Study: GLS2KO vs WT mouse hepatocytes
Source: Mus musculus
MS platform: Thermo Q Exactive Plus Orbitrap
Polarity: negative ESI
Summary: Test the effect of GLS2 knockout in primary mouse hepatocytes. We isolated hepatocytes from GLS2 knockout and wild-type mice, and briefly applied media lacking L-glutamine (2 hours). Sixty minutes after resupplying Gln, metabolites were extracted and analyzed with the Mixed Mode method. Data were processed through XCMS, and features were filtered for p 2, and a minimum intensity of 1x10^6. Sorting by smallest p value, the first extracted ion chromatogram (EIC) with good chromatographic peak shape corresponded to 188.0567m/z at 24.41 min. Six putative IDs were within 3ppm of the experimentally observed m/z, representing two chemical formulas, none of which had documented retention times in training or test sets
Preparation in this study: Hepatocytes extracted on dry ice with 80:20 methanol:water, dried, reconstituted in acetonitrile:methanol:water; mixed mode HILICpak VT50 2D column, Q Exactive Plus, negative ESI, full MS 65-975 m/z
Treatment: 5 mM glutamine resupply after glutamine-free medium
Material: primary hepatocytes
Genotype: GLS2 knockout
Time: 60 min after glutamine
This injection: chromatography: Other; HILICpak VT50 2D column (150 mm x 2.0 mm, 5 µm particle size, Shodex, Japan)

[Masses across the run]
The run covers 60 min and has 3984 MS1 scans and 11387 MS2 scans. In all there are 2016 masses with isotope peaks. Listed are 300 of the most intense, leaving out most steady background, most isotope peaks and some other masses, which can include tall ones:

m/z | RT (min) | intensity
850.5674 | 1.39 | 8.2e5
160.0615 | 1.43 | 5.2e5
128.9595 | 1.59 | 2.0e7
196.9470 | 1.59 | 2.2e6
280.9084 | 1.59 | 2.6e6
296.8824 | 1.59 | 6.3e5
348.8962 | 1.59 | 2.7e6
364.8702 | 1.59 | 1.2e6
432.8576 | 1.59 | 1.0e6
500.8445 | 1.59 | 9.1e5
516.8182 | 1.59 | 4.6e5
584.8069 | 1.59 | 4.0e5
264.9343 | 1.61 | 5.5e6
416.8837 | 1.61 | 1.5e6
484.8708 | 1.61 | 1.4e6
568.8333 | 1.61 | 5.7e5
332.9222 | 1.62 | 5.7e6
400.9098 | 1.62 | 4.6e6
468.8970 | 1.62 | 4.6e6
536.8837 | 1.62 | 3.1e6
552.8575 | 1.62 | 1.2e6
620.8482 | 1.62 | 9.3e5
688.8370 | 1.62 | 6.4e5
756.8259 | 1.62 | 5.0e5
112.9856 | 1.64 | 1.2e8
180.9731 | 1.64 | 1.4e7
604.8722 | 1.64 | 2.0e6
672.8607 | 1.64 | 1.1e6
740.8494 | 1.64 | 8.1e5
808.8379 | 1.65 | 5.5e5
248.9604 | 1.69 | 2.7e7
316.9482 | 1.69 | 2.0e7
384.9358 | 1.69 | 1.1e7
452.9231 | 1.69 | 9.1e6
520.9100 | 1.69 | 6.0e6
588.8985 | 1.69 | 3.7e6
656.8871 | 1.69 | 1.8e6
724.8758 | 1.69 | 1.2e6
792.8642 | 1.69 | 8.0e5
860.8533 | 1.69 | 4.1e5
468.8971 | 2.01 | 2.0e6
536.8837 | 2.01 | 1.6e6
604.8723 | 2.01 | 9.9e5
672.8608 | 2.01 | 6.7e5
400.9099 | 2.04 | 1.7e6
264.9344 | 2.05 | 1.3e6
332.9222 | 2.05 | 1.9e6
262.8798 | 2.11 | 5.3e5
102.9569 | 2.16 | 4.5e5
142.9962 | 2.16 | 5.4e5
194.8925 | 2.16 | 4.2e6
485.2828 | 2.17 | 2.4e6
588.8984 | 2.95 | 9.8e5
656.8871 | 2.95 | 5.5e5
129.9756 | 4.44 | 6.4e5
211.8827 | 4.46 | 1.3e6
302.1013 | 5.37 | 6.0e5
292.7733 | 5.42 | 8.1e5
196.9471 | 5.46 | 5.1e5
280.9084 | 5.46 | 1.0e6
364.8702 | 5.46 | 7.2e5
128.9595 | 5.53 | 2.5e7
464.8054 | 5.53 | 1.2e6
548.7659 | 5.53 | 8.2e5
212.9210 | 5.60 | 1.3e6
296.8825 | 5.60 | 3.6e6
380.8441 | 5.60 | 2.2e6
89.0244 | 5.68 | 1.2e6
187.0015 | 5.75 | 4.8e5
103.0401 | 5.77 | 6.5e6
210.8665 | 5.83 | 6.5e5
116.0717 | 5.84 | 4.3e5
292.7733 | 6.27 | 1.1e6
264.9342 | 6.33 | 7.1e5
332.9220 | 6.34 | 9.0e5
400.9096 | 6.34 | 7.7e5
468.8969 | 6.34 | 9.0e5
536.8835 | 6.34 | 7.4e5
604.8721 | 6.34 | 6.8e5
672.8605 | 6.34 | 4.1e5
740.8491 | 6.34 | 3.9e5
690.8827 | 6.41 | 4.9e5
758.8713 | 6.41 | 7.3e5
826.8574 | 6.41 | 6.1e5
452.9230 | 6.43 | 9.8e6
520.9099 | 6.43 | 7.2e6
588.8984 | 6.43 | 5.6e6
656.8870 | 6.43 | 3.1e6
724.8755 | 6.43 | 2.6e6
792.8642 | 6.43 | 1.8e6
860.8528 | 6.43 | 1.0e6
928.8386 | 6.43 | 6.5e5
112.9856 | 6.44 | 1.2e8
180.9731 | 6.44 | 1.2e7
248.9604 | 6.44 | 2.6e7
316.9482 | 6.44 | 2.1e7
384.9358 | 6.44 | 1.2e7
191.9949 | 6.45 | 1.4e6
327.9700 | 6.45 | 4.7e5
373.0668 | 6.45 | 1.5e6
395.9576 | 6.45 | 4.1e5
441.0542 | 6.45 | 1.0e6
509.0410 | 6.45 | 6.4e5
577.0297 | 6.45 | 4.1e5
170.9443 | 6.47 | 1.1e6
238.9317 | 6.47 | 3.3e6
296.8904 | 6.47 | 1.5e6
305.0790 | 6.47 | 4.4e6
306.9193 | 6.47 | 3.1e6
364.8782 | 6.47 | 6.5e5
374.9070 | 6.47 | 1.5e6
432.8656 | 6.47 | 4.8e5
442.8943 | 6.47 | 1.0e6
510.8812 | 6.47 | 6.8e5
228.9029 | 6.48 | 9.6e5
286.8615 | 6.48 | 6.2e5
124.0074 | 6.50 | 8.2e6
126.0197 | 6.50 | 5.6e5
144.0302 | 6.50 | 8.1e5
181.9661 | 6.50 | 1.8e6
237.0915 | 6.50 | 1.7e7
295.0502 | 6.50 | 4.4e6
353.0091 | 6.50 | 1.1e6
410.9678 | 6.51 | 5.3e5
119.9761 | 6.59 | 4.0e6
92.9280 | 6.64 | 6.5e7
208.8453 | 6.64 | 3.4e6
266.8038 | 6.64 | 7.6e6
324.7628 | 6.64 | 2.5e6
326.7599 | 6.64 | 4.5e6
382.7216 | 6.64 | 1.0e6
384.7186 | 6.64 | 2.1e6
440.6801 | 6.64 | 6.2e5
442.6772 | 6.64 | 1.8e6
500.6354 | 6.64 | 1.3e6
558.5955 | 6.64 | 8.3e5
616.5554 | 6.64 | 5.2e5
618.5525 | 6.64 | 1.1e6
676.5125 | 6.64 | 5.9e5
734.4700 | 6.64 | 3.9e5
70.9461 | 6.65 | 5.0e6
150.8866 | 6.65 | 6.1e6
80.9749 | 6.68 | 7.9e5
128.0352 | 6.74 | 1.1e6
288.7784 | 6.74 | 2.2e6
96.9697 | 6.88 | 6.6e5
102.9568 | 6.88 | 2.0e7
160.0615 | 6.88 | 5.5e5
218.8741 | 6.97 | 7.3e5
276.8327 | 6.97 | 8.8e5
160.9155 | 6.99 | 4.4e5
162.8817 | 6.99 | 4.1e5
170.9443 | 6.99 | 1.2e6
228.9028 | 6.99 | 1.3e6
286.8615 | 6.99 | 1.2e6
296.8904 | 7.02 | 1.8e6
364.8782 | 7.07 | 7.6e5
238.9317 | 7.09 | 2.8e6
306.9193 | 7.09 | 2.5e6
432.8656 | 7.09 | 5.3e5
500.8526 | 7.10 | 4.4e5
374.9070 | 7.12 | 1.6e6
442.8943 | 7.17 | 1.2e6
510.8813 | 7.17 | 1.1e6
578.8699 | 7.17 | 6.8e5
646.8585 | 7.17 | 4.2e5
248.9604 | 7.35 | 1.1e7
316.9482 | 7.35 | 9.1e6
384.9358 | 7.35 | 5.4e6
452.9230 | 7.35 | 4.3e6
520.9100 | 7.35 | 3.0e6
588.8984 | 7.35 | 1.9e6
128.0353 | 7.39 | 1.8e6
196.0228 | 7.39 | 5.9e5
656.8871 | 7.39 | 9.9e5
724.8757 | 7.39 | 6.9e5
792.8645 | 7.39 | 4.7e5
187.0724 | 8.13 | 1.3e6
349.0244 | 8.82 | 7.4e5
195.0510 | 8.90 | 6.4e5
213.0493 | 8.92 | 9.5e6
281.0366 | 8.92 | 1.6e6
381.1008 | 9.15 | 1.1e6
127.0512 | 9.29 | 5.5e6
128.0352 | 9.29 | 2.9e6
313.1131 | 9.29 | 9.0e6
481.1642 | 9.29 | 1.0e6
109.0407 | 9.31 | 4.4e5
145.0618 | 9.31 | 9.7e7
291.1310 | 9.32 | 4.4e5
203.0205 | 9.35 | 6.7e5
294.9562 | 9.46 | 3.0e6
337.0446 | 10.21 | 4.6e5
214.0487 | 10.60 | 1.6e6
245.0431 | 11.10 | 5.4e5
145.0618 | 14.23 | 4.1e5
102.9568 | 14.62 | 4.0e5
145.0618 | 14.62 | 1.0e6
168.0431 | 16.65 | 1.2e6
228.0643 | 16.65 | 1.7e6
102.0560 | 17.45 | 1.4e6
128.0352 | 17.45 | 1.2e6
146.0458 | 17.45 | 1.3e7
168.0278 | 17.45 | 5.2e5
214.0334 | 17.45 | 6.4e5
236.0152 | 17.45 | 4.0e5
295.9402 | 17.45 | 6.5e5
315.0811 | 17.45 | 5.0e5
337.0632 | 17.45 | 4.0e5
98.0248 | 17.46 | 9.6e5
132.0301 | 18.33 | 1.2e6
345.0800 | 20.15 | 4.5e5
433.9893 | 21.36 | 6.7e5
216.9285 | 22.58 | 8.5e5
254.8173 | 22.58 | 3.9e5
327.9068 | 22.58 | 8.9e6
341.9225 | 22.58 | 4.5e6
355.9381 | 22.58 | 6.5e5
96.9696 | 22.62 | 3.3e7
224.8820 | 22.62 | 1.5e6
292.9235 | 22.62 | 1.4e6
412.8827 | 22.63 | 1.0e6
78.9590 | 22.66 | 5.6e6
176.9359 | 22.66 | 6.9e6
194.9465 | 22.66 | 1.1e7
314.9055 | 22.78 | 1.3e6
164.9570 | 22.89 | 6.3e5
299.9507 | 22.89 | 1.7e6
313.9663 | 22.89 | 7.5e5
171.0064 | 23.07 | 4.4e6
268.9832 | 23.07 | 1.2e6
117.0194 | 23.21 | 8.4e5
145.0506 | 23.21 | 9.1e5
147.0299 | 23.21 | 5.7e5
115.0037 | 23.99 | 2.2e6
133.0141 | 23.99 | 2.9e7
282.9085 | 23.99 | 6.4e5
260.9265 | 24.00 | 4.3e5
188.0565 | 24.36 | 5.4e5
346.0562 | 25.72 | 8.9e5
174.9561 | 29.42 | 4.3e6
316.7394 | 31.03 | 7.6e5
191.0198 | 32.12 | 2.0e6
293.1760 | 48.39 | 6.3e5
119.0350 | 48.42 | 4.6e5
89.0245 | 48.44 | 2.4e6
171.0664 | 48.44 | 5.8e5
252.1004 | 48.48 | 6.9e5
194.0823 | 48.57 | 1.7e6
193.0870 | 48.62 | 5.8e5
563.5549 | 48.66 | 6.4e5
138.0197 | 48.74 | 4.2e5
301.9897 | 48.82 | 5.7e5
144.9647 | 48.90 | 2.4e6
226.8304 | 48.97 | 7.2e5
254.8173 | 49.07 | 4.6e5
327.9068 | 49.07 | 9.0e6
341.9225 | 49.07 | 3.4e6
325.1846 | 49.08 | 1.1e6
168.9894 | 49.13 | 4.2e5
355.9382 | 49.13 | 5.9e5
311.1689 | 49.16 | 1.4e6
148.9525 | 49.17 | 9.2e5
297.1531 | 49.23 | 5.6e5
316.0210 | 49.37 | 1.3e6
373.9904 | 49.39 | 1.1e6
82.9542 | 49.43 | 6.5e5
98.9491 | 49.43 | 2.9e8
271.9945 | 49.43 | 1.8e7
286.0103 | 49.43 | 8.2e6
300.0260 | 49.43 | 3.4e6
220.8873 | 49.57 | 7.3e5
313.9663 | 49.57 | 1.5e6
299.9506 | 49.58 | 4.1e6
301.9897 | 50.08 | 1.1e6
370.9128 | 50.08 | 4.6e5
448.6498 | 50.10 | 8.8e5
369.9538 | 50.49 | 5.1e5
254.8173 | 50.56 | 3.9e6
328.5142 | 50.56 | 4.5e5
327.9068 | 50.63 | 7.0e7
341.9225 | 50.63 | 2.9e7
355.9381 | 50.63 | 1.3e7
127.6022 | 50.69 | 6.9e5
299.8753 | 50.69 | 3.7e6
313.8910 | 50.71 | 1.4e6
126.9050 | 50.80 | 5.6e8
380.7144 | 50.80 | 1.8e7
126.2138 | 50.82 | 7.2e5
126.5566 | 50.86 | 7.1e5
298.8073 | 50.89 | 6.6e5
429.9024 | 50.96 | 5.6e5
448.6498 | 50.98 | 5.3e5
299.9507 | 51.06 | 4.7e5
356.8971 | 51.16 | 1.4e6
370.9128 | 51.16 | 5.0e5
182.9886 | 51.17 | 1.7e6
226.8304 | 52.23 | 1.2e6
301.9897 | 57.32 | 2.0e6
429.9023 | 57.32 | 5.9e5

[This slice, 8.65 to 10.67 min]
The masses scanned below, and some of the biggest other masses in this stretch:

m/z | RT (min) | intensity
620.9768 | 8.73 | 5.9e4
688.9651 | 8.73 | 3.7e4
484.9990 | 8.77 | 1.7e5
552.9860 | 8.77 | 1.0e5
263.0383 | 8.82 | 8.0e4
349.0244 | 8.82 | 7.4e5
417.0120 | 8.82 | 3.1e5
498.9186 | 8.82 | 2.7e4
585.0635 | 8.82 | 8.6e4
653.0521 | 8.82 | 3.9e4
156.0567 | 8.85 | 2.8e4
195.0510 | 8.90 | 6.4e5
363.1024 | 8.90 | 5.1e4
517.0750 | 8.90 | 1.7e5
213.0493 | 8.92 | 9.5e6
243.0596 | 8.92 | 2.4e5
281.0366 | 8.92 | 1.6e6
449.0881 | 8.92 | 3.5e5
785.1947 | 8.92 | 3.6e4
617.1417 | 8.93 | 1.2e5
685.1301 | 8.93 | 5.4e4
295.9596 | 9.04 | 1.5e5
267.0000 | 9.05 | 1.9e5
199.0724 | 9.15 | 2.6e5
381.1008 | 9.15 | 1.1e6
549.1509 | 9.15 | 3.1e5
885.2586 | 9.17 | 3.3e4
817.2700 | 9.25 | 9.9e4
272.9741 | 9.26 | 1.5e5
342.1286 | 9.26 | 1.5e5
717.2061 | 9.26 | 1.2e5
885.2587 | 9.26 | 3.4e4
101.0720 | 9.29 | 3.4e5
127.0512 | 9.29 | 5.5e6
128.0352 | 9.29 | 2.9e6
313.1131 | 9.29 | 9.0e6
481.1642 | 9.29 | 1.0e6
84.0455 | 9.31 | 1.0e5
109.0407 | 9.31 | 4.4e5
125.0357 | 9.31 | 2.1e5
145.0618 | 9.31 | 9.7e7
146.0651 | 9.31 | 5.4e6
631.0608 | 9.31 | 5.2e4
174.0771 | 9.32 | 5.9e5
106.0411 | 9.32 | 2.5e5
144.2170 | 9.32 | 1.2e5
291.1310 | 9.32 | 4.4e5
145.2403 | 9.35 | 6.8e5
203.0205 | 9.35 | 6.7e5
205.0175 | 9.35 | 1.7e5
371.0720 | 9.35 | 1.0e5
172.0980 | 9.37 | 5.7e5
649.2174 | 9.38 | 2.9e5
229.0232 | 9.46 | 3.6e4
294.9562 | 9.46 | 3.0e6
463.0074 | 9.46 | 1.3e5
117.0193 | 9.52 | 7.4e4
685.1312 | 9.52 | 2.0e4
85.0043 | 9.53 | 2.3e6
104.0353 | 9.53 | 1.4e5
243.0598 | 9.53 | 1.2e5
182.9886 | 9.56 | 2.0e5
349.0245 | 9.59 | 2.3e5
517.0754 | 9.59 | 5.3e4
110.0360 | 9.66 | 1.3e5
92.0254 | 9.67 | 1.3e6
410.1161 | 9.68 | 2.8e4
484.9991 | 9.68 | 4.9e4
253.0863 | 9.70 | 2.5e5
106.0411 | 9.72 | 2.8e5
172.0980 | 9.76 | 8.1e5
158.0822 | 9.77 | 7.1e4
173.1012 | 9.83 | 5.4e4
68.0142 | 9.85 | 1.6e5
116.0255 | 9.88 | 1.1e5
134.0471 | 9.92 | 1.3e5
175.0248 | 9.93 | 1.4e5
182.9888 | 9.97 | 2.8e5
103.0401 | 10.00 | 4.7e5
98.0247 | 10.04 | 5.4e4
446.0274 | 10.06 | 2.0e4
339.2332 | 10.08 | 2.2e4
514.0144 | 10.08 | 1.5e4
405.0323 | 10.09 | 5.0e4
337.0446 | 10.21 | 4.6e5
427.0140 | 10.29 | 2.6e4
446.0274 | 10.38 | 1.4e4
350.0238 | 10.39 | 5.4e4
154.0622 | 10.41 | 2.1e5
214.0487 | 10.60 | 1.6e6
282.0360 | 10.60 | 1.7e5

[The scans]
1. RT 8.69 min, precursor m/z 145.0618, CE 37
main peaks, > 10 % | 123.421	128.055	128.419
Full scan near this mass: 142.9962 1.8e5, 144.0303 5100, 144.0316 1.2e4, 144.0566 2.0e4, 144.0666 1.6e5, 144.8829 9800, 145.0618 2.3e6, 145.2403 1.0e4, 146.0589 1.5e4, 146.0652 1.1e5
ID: The ion is C5H9N2O3-. A better scan would help confirm this. Much of the strong signal is not assigned to this ion.

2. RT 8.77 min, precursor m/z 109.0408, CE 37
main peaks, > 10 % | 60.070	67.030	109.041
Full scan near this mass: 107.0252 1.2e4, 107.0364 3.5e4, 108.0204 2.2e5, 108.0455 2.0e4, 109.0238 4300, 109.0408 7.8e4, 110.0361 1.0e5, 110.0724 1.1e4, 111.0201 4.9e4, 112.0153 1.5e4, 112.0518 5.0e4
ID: C5H5N2O-; most likely C5H6N2O as [M-H]-. No structure assigned. Confidence 0.98.
Chance of each structure for C5H6N2O [M-H]-:
  14% 1-Acetylimidazole, CC(=O)n1ccnc1
  86% none of these
Fragment ions:
  67.030 C3H3N2-
  109.041 precursor

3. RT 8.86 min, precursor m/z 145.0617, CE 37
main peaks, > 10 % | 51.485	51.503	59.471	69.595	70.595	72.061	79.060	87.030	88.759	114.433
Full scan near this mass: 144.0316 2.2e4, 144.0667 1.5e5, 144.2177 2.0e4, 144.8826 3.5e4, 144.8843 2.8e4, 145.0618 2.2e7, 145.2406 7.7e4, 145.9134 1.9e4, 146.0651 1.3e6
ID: Ion formula probably C5H9N2O3-. Much of the strong signal is not assigned to this ion.

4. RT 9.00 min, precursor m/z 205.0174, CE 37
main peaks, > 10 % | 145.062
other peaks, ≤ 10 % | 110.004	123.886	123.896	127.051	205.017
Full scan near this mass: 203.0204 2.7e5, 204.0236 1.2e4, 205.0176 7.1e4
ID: Formula: undetermined. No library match.

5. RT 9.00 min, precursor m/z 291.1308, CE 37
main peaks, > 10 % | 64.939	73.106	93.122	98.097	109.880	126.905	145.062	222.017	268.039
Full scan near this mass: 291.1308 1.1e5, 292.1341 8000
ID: This mass peaks at the same time as that of scan 1, and together they fit one molecule, C5H10N2O3, as [M-H]- there and [2M-H]- here. That would make the ion C10H19N4O6-.

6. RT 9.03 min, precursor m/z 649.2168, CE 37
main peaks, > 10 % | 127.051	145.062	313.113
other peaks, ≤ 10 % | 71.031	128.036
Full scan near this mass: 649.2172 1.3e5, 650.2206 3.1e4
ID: Formula: undetermined. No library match.

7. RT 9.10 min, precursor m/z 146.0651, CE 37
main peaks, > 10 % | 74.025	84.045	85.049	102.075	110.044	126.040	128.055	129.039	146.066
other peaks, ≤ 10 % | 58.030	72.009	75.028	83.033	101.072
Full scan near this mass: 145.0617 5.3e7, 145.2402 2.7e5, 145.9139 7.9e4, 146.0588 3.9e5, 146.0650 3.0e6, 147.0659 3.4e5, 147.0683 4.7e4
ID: Ion formula probably C5H9N2O3-. What was isolated is the M+1 isotope of that ion.

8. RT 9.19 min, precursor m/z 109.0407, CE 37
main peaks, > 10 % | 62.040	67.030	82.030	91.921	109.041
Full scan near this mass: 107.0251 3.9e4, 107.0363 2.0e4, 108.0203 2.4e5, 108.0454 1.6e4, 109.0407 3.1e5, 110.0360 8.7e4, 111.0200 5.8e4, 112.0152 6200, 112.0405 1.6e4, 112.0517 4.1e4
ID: C5H5N2O-; most likely C5H6N2O as [M-H]-. No structure assigned. Confidence 0.98.
Fragment ions:
  67.030 C3H3N2-
  82.030 C4H4NO-
  109.041 precursor

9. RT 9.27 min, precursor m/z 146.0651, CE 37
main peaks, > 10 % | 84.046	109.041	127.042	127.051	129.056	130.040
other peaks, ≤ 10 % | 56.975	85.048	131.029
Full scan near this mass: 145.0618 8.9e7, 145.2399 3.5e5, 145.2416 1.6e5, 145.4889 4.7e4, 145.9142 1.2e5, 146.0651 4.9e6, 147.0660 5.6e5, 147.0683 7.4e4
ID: The ion is C5H9N2O3-. What was isolated is the M+1 isotope of that ion.

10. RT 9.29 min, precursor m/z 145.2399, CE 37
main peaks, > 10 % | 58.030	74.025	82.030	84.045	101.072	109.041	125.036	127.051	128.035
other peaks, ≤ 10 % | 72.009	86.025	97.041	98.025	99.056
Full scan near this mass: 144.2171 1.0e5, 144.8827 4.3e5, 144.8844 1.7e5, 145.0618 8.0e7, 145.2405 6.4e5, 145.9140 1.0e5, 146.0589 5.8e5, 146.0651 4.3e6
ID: Formula: undetermined. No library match. The spectrum may be mixed.

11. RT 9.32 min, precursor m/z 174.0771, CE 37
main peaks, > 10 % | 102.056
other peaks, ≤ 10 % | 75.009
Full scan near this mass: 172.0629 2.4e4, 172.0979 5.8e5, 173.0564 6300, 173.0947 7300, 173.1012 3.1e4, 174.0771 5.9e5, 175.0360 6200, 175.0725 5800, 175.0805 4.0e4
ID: C7H12NO4-; most likely C7H13NO4 as [M-H]-. No structure assigned. Confidence 0.98.
Fragment ions:
  75.009 C2H3O3-
  102.056 C4H8NO2-

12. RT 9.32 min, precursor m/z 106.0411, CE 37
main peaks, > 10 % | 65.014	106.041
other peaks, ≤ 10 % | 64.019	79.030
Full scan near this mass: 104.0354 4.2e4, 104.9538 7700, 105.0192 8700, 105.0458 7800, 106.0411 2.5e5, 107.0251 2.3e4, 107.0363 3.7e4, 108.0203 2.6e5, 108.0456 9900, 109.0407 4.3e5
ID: The ion is C5H4N3-. Confidence 1.00.
Fragment ions:
  64.019 C4H2N-
  65.014 C3HN2-
  79.030 C4H3N2-
  106.041 precursor

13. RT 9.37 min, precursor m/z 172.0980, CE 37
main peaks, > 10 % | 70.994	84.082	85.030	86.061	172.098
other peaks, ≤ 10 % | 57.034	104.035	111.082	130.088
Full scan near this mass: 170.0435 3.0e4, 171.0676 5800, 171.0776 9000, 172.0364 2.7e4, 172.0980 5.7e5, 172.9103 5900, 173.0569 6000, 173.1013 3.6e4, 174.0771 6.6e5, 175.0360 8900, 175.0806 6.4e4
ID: C8H14NO3-; most likely C8H15NO3 as [M-H]-. No structure assigned. Confidence 0.98.
Chance of each structure for C8H15NO3 [M-H]-:
  32% CC(C)(C(=O)O)N1CCOCC1
  68% none of these
Fragment ions:
  84.082 C5H10N-
  85.030 C4H5O2-
  86.061 C4H8NO-
  104.035 C3H6NO3-
  111.082 C7H11O-
  172.098 precursor

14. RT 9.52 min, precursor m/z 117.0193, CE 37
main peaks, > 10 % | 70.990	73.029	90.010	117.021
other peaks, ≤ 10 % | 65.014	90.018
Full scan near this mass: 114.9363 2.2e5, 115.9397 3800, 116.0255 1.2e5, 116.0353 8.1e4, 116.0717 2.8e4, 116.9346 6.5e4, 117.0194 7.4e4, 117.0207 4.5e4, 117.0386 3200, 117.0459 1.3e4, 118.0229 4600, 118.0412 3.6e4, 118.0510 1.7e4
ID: C4H5O4-; most likely C4H6O4 as [M-H]-. No structure assigned. Confidence 0.93.
Chance of each structure for C4H6O4 [M-H]-:
  36% Succinic acid, O=C(O)CCC(=O)O
  11% 2-(2-hydroxyoxiran-2-yl)acetic acid, O=C(O)CC1(O)CO1
  5% CC(O)C(=O)C(=O)O
  48% none of these
Fragment ions:
  73.029 C3H5O2-
  117.021 precursor

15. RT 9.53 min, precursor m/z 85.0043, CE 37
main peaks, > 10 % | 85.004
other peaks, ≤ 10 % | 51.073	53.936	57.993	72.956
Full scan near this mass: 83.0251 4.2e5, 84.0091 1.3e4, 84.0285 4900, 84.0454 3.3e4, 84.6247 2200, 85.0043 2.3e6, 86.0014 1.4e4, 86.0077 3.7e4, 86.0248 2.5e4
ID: C2HN2O2-; most likely C2H2N2O2 as [M-H]-. No structure assigned. Confidence 0.93.
Chance of each structure for C2H2N2O2 [M-H]-:
  28% 1-cyano-N-hydroxyformamide, N#CC(=O)NO
  72% none of these
Fragment ions:
  57.993 CNO2-
  85.004 precursor

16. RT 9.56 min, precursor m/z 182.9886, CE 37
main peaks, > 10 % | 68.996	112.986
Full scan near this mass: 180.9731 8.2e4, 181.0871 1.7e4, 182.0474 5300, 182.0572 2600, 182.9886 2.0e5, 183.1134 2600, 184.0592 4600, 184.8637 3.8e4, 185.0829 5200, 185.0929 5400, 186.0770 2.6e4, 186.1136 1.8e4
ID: The ion is C3HF6O2-. Confidence 0.94.
Fragment ions:
  68.996 CF3-
  112.986 C2F3O2-

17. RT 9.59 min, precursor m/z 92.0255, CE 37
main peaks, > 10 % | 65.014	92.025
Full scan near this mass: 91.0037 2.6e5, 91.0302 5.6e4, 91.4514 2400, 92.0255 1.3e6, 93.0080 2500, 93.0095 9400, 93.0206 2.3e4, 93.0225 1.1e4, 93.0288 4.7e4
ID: C4H2N3-; most likely C4H3N3 as [M-H]-. No structure assigned. Confidence 0.99. Likely class: Organonitrogen compounds.
Chance of each structure for C4H3N3 [M-H]-:
  47% 2-(aminomethylidene)propanedinitrile, N#CC(C#N)=CN
  5% 2-aminobut-2-enedinitrile, N#CC=C(N)C#N
  4% 1H-pyrazole-4-carbonitrile, N#Cc1cn[nH]c1
  44% none of these
Fragment ions:
  65.014 C3HN2-
  92.025 precursor

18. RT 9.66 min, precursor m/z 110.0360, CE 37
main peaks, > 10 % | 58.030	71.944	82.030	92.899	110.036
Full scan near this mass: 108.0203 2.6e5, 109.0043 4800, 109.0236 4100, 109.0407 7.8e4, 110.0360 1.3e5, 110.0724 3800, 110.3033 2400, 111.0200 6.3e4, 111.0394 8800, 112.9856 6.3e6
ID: C4H4N3O-; most likely C4H5N3O as [M-H]-. No structure assigned.

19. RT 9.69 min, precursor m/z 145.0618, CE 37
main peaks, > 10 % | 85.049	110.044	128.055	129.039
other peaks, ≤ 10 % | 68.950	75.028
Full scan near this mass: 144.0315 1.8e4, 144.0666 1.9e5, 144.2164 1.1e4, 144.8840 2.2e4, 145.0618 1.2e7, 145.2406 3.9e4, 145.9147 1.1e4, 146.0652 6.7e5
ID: The ion is C5H9N2O3-. Much of the strong signal is not assigned to this ion.

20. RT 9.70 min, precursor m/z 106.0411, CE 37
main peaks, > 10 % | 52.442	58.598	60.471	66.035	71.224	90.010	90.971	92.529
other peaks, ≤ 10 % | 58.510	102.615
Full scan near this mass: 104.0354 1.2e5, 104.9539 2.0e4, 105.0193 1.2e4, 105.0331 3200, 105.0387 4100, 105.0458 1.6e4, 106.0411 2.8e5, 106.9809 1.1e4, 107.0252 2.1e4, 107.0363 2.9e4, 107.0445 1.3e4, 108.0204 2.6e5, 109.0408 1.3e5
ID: The ion is C5H4N3-. Confidence 0.98.
Fragment ions:
  66.035 C4H4N-
  90.010 C4N3-

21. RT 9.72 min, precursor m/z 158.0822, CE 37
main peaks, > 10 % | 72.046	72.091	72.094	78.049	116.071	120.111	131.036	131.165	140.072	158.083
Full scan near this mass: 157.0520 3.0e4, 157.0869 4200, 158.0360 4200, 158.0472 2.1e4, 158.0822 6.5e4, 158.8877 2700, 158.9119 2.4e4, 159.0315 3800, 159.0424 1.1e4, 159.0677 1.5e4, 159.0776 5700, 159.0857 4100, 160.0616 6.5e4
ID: The ion is C7H12NO3-. Confidence 0.91.
Fragment ions:
  72.046 C3H6NO-
  116.071 C5H10NO2-
  140.072 C7H10NO2-
  158.083 precursor

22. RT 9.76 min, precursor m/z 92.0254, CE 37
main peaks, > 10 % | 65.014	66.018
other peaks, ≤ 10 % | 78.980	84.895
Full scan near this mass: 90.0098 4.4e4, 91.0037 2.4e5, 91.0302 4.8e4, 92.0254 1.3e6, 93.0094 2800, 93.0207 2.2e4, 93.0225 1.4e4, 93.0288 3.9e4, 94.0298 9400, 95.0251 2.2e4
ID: C4H2N3-; most likely C4H3N3 as [M-H]-. No structure assigned. Much of the strong signal is not assigned to this ion.

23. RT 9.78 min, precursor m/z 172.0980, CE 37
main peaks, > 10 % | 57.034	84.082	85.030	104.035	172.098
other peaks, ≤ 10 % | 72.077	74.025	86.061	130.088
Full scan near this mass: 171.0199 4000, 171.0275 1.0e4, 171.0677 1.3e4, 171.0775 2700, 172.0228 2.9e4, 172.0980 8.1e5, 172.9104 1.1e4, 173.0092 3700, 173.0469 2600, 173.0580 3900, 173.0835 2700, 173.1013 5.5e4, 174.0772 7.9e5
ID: C8H14NO3-; most likely C8H15NO3 as [M-H]-. No structure assigned. Confidence 0.97.
Chance of each structure for C8H15NO3 [M-H]-:
  32% CC(C)(C(=O)O)N1CCOCC1
  68% none of these
Fragment ions:
  57.034 C3H5O-
  74.025 C2H4NO2-
  84.082 C5H10N-
  85.030 C4H5O2-
  86.061 C4H8NO-
  104.035 C3H6NO3-
  130.088 C6H12NO2-
  172.098 precursor

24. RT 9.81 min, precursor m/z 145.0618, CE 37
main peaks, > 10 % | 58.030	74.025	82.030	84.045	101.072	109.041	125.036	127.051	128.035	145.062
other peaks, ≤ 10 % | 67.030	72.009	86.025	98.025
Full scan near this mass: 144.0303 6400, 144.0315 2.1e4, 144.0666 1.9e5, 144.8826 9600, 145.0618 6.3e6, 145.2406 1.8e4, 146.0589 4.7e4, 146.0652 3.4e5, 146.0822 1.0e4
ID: Glutamine, C5H10N2O3, [M-H]-, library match (level 2). SMILES N=C(O)CCC(N)C(=O)O Ambiguous: Ala-gly (CC(N)C(=O)NCC(=O)O) fits too.
Fragment ions:
  58.030 C2H4NO-
  72.009 C2H2NO2-
  74.025 C2H4NO2-
  84.045 C4H6NO-
  98.025 C4H4NO2-
  101.072 C4H9N2O-
  109.041 C5H5N2O-
  127.051 C5H7N2O2-
  128.035 C5H6NO3-
  145.062 precursor

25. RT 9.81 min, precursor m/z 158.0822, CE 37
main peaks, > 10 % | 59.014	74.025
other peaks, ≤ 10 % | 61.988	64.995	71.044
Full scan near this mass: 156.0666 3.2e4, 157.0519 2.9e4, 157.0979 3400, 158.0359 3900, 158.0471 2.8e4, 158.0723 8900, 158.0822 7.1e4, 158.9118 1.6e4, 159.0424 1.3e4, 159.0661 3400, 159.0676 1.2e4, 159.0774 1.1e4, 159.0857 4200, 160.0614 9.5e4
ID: C7H12NO3-; most likely C7H13NO3 as [M-H]-. No structure assigned. Confidence 0.89.
Fragment ions:
  59.014 C2H3O2-
  74.025 C2H4NO2-

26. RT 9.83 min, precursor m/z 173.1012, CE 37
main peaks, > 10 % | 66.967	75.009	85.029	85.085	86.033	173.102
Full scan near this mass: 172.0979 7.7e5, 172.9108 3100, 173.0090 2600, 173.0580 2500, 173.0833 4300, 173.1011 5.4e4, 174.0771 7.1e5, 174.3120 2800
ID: The ion is C8H14NO3-. What was isolated is the M+1 isotope of that ion.

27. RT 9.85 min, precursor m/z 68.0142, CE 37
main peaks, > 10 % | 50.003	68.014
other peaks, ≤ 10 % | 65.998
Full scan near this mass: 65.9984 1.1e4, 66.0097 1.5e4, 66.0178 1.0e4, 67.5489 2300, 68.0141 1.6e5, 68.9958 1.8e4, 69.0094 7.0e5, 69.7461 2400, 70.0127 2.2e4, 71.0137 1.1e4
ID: The ion is C3H2NO-. Another ion of the same compound would help confirm this. Confidence 0.93.
Fragment ions:
  50.003 C3N-
  68.014 precursor

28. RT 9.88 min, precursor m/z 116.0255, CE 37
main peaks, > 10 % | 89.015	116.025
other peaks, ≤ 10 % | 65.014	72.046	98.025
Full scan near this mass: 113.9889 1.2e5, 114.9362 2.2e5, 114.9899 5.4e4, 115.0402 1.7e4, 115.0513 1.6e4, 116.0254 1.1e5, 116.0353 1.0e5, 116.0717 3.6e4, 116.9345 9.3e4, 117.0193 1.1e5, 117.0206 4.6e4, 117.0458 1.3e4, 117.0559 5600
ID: C6H2N3-; most likely C6H3N3 as [M-H]-. No structure assigned. Confidence 0.99.

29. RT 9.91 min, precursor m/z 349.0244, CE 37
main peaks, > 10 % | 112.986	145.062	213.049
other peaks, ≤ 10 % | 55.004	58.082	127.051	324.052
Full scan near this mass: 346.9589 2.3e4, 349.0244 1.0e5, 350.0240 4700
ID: Formula: undetermined. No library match.

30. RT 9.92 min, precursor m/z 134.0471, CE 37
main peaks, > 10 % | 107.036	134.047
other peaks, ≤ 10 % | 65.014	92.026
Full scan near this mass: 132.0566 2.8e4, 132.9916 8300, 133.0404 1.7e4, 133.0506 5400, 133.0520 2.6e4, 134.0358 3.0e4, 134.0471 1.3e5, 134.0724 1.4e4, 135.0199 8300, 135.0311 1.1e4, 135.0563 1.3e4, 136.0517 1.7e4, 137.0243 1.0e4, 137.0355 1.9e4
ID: The ion is C5H4N5-. Confidence 1.00.
Fragment ions:
  65.014 C3HN2-
  92.026 C4H2N3-
  107.036 C4H3N4-
  134.047 precursor

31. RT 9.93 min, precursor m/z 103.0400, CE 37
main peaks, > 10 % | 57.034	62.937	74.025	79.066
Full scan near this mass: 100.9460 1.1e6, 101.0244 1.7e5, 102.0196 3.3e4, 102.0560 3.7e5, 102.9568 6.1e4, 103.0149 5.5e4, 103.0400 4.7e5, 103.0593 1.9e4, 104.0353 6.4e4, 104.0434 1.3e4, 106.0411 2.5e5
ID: The ion is C4H7O3-. Much of the strong signal is not assigned to this ion.

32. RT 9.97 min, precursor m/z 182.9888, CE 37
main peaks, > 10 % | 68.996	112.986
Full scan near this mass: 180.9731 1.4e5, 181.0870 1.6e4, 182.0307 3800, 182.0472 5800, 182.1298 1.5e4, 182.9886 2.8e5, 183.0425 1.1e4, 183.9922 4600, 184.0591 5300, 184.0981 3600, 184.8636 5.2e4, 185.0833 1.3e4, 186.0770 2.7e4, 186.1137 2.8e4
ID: The ion is C3HF6O2-. Confidence 0.92.
Fragment ions:
  68.996 CF3-
  112.986 C2F3O2-

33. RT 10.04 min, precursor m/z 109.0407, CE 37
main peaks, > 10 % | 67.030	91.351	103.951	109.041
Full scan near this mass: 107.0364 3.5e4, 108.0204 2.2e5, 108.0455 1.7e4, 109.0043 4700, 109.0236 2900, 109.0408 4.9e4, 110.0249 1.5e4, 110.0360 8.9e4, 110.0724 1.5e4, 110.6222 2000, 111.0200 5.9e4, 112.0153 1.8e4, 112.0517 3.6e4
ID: This mass peaks at the same time as that of scan 24, which has this ion among its fragments, so it may be a piece broken off in the ion source. From this scan alone: C5H5N2O-; most likely C5H6N2O as [M-H]-. No structure assigned. Confidence 0.97.
Chance of each structure for C5H6N2O [M-H]-:
  12% 1-Acetylimidazole, CC(=O)n1ccnc1
  5% 1-(2H-imidazol-2-yl)ethanone, CC(=O)C1N=CC=N1
  83% none of these
Fragment ions:
  67.030 C3H3N2-
  109.041 precursor

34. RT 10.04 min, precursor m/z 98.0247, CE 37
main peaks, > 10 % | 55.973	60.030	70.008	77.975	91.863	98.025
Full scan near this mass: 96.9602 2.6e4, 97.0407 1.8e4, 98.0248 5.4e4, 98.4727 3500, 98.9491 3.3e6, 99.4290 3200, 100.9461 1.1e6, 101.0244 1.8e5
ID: Ion formula probably C4H4NO2-. Much of the strong signal is not assigned to this ion.

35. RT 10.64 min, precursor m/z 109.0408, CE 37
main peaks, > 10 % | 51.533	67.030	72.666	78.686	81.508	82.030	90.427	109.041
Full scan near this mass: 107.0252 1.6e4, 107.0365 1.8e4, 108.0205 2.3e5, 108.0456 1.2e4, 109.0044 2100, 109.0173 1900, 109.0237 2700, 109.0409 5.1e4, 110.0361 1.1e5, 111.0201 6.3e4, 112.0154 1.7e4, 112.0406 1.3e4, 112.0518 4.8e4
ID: This mass peaks at the same time as that of scan 24, whose fragments include this mass, so it may be a piece broken off in the ion source. Going by this scan only: C5H5N2O-; most likely C5H6N2O as [M-H]-. No structure assigned. Confidence 0.98.
Chance of each structure for C5H6N2O [M-H]-:
  31% N-[(Z)-2-cyanoethenyl]acetamide, CC(=O)NC=CC#N
  12% N-(1-cyanoethenyl)acetamide, C=C(C#N)NC(C)=O
  4% 1-Acetylimidazole, CC(=O)n1ccnc1
  53% none of these
Fragment ions:
  67.030 C3H3N2-
  82.030 C4H4NO-
  109.041 precursor

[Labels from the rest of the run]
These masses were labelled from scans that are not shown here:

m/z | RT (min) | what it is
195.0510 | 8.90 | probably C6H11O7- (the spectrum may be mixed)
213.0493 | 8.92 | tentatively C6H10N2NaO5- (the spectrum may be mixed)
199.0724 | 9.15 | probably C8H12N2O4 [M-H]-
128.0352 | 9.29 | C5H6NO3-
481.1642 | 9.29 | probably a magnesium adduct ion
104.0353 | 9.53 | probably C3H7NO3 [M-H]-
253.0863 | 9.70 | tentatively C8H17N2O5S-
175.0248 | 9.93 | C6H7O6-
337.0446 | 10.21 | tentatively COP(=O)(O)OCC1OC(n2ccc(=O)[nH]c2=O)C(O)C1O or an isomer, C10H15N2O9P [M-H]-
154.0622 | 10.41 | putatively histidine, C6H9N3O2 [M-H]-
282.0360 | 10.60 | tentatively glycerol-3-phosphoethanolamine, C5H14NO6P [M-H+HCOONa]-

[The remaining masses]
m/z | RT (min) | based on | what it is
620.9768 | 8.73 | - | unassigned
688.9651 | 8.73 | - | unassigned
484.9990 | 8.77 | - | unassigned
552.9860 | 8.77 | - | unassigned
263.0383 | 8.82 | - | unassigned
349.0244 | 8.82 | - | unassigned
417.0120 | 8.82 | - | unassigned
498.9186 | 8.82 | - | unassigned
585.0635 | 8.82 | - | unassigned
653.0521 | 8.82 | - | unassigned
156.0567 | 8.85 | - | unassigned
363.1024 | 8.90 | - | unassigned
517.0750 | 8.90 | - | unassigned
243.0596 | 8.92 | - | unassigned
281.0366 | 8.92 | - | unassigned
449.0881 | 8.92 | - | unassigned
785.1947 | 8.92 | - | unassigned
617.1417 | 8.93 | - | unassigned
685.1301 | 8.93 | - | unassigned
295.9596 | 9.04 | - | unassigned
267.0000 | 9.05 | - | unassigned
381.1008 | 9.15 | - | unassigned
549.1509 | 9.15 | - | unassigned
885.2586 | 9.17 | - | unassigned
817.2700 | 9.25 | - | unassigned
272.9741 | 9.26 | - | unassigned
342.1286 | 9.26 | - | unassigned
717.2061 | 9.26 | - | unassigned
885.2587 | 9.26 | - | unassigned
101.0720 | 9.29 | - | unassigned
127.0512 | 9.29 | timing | probably [M-H-H2O]- of the molecule that gives 145.0618 (putatively Glutamine or an isomer)
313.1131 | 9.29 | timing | probably [2M+Na-2H]- of the molecule that gives 145.0618 (putatively Glutamine or an isomer)
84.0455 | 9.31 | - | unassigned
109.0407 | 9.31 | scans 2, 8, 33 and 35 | probably C5H6N2O [M-H]-
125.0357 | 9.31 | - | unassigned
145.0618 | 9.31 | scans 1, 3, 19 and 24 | putatively Glutamine or an isomer, C5H10N2O3 [M-H]-
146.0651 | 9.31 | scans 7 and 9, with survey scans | probably an isotope peak of 145.0618
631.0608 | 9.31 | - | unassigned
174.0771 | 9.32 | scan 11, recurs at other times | probably C7H13NO4 [M-H]- (perhaps background, or a peak's tail)
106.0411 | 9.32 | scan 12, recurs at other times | C5H4N3- (perhaps background, or a peak's tail)
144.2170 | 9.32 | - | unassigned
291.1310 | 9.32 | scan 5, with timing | probably [2M-H]- of the molecule that gives 145.0618 (putatively Glutamine or an isomer)
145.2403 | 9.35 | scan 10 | unassigned
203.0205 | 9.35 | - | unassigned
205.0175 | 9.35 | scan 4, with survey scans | probably an isotope peak of 203.0205
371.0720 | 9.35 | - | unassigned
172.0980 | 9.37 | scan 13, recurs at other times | probably C8H15NO3 [M-H]- (perhaps background, or a peak's tail)
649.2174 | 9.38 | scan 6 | unassigned
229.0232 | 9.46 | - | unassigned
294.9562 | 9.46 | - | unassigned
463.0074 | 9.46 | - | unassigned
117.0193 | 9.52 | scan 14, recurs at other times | probably C4H6O4 [M-H]- (perhaps background, or a peak's tail)
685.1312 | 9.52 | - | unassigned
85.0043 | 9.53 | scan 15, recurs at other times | probably C2H2N2O2 [M-H]- (perhaps background, or a peak's tail)
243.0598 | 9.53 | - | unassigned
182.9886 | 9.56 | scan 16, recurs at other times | C3HF6O2- (perhaps background, or a peak's tail)
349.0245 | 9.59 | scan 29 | unassigned
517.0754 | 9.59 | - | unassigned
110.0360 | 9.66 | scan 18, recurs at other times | probably C4H5N3O [M-H]- (perhaps background, or a peak's tail)
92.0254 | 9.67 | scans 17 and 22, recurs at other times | probably C4H3N3 [M-H]- (perhaps background, or a peak's tail)
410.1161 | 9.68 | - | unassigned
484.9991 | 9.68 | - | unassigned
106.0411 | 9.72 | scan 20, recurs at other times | C5H4N3- (perhaps background, or a peak's tail)
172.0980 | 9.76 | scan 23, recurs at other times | probably C8H15NO3 [M-H]- (perhaps background, or a peak's tail)
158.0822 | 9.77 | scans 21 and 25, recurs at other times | probably C7H13NO3 [M-H]- (perhaps background, or a peak's tail)
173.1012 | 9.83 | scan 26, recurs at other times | perhaps an isotope peak of C8H14NO3- (perhaps background, or a peak's tail)
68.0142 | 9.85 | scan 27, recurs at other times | probably C3H2NO- (perhaps background, or a peak's tail)
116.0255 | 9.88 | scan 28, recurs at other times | probably C6H3N3 [M-H]- (perhaps background, or a peak's tail)
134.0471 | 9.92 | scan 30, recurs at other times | C5H4N5- (perhaps background, or a peak's tail)
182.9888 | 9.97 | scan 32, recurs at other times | C3HF6O2- (perhaps background, or a peak's tail)
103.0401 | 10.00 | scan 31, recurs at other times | probably C4H7O3- (the spectrum may be mixed) (perhaps background, or a peak's tail)
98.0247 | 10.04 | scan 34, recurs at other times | tentatively C4H4NO2- (the spectrum may be mixed) (perhaps background, or a peak's tail)
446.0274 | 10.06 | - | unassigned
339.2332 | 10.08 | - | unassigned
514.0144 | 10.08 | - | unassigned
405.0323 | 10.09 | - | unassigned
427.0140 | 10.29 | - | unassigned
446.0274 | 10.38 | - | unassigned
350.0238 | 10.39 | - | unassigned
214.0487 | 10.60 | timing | probably [M-H]- of the molecule that gives 282.0360 (tentatively glycerol-3-phosphoethanolamine)

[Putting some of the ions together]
- At 9.31 min, 4 masses probably come from one molecule, putatively Glutamine or an isomer (C5H10N2O3): 145.0618 [M-H]-, 127.0512 [M-H-H2O]-, 291.1310 [2M-H]- and 313.1131 [2M+Na-2H]-.
- At 10.60 min, 2 masses probably come from one molecule, tentatively glycerol-3-phosphoethanolamine (C5H14NO6P): 282.0360 [M-H+HCOONa]- and 214.0487 [M-H]-.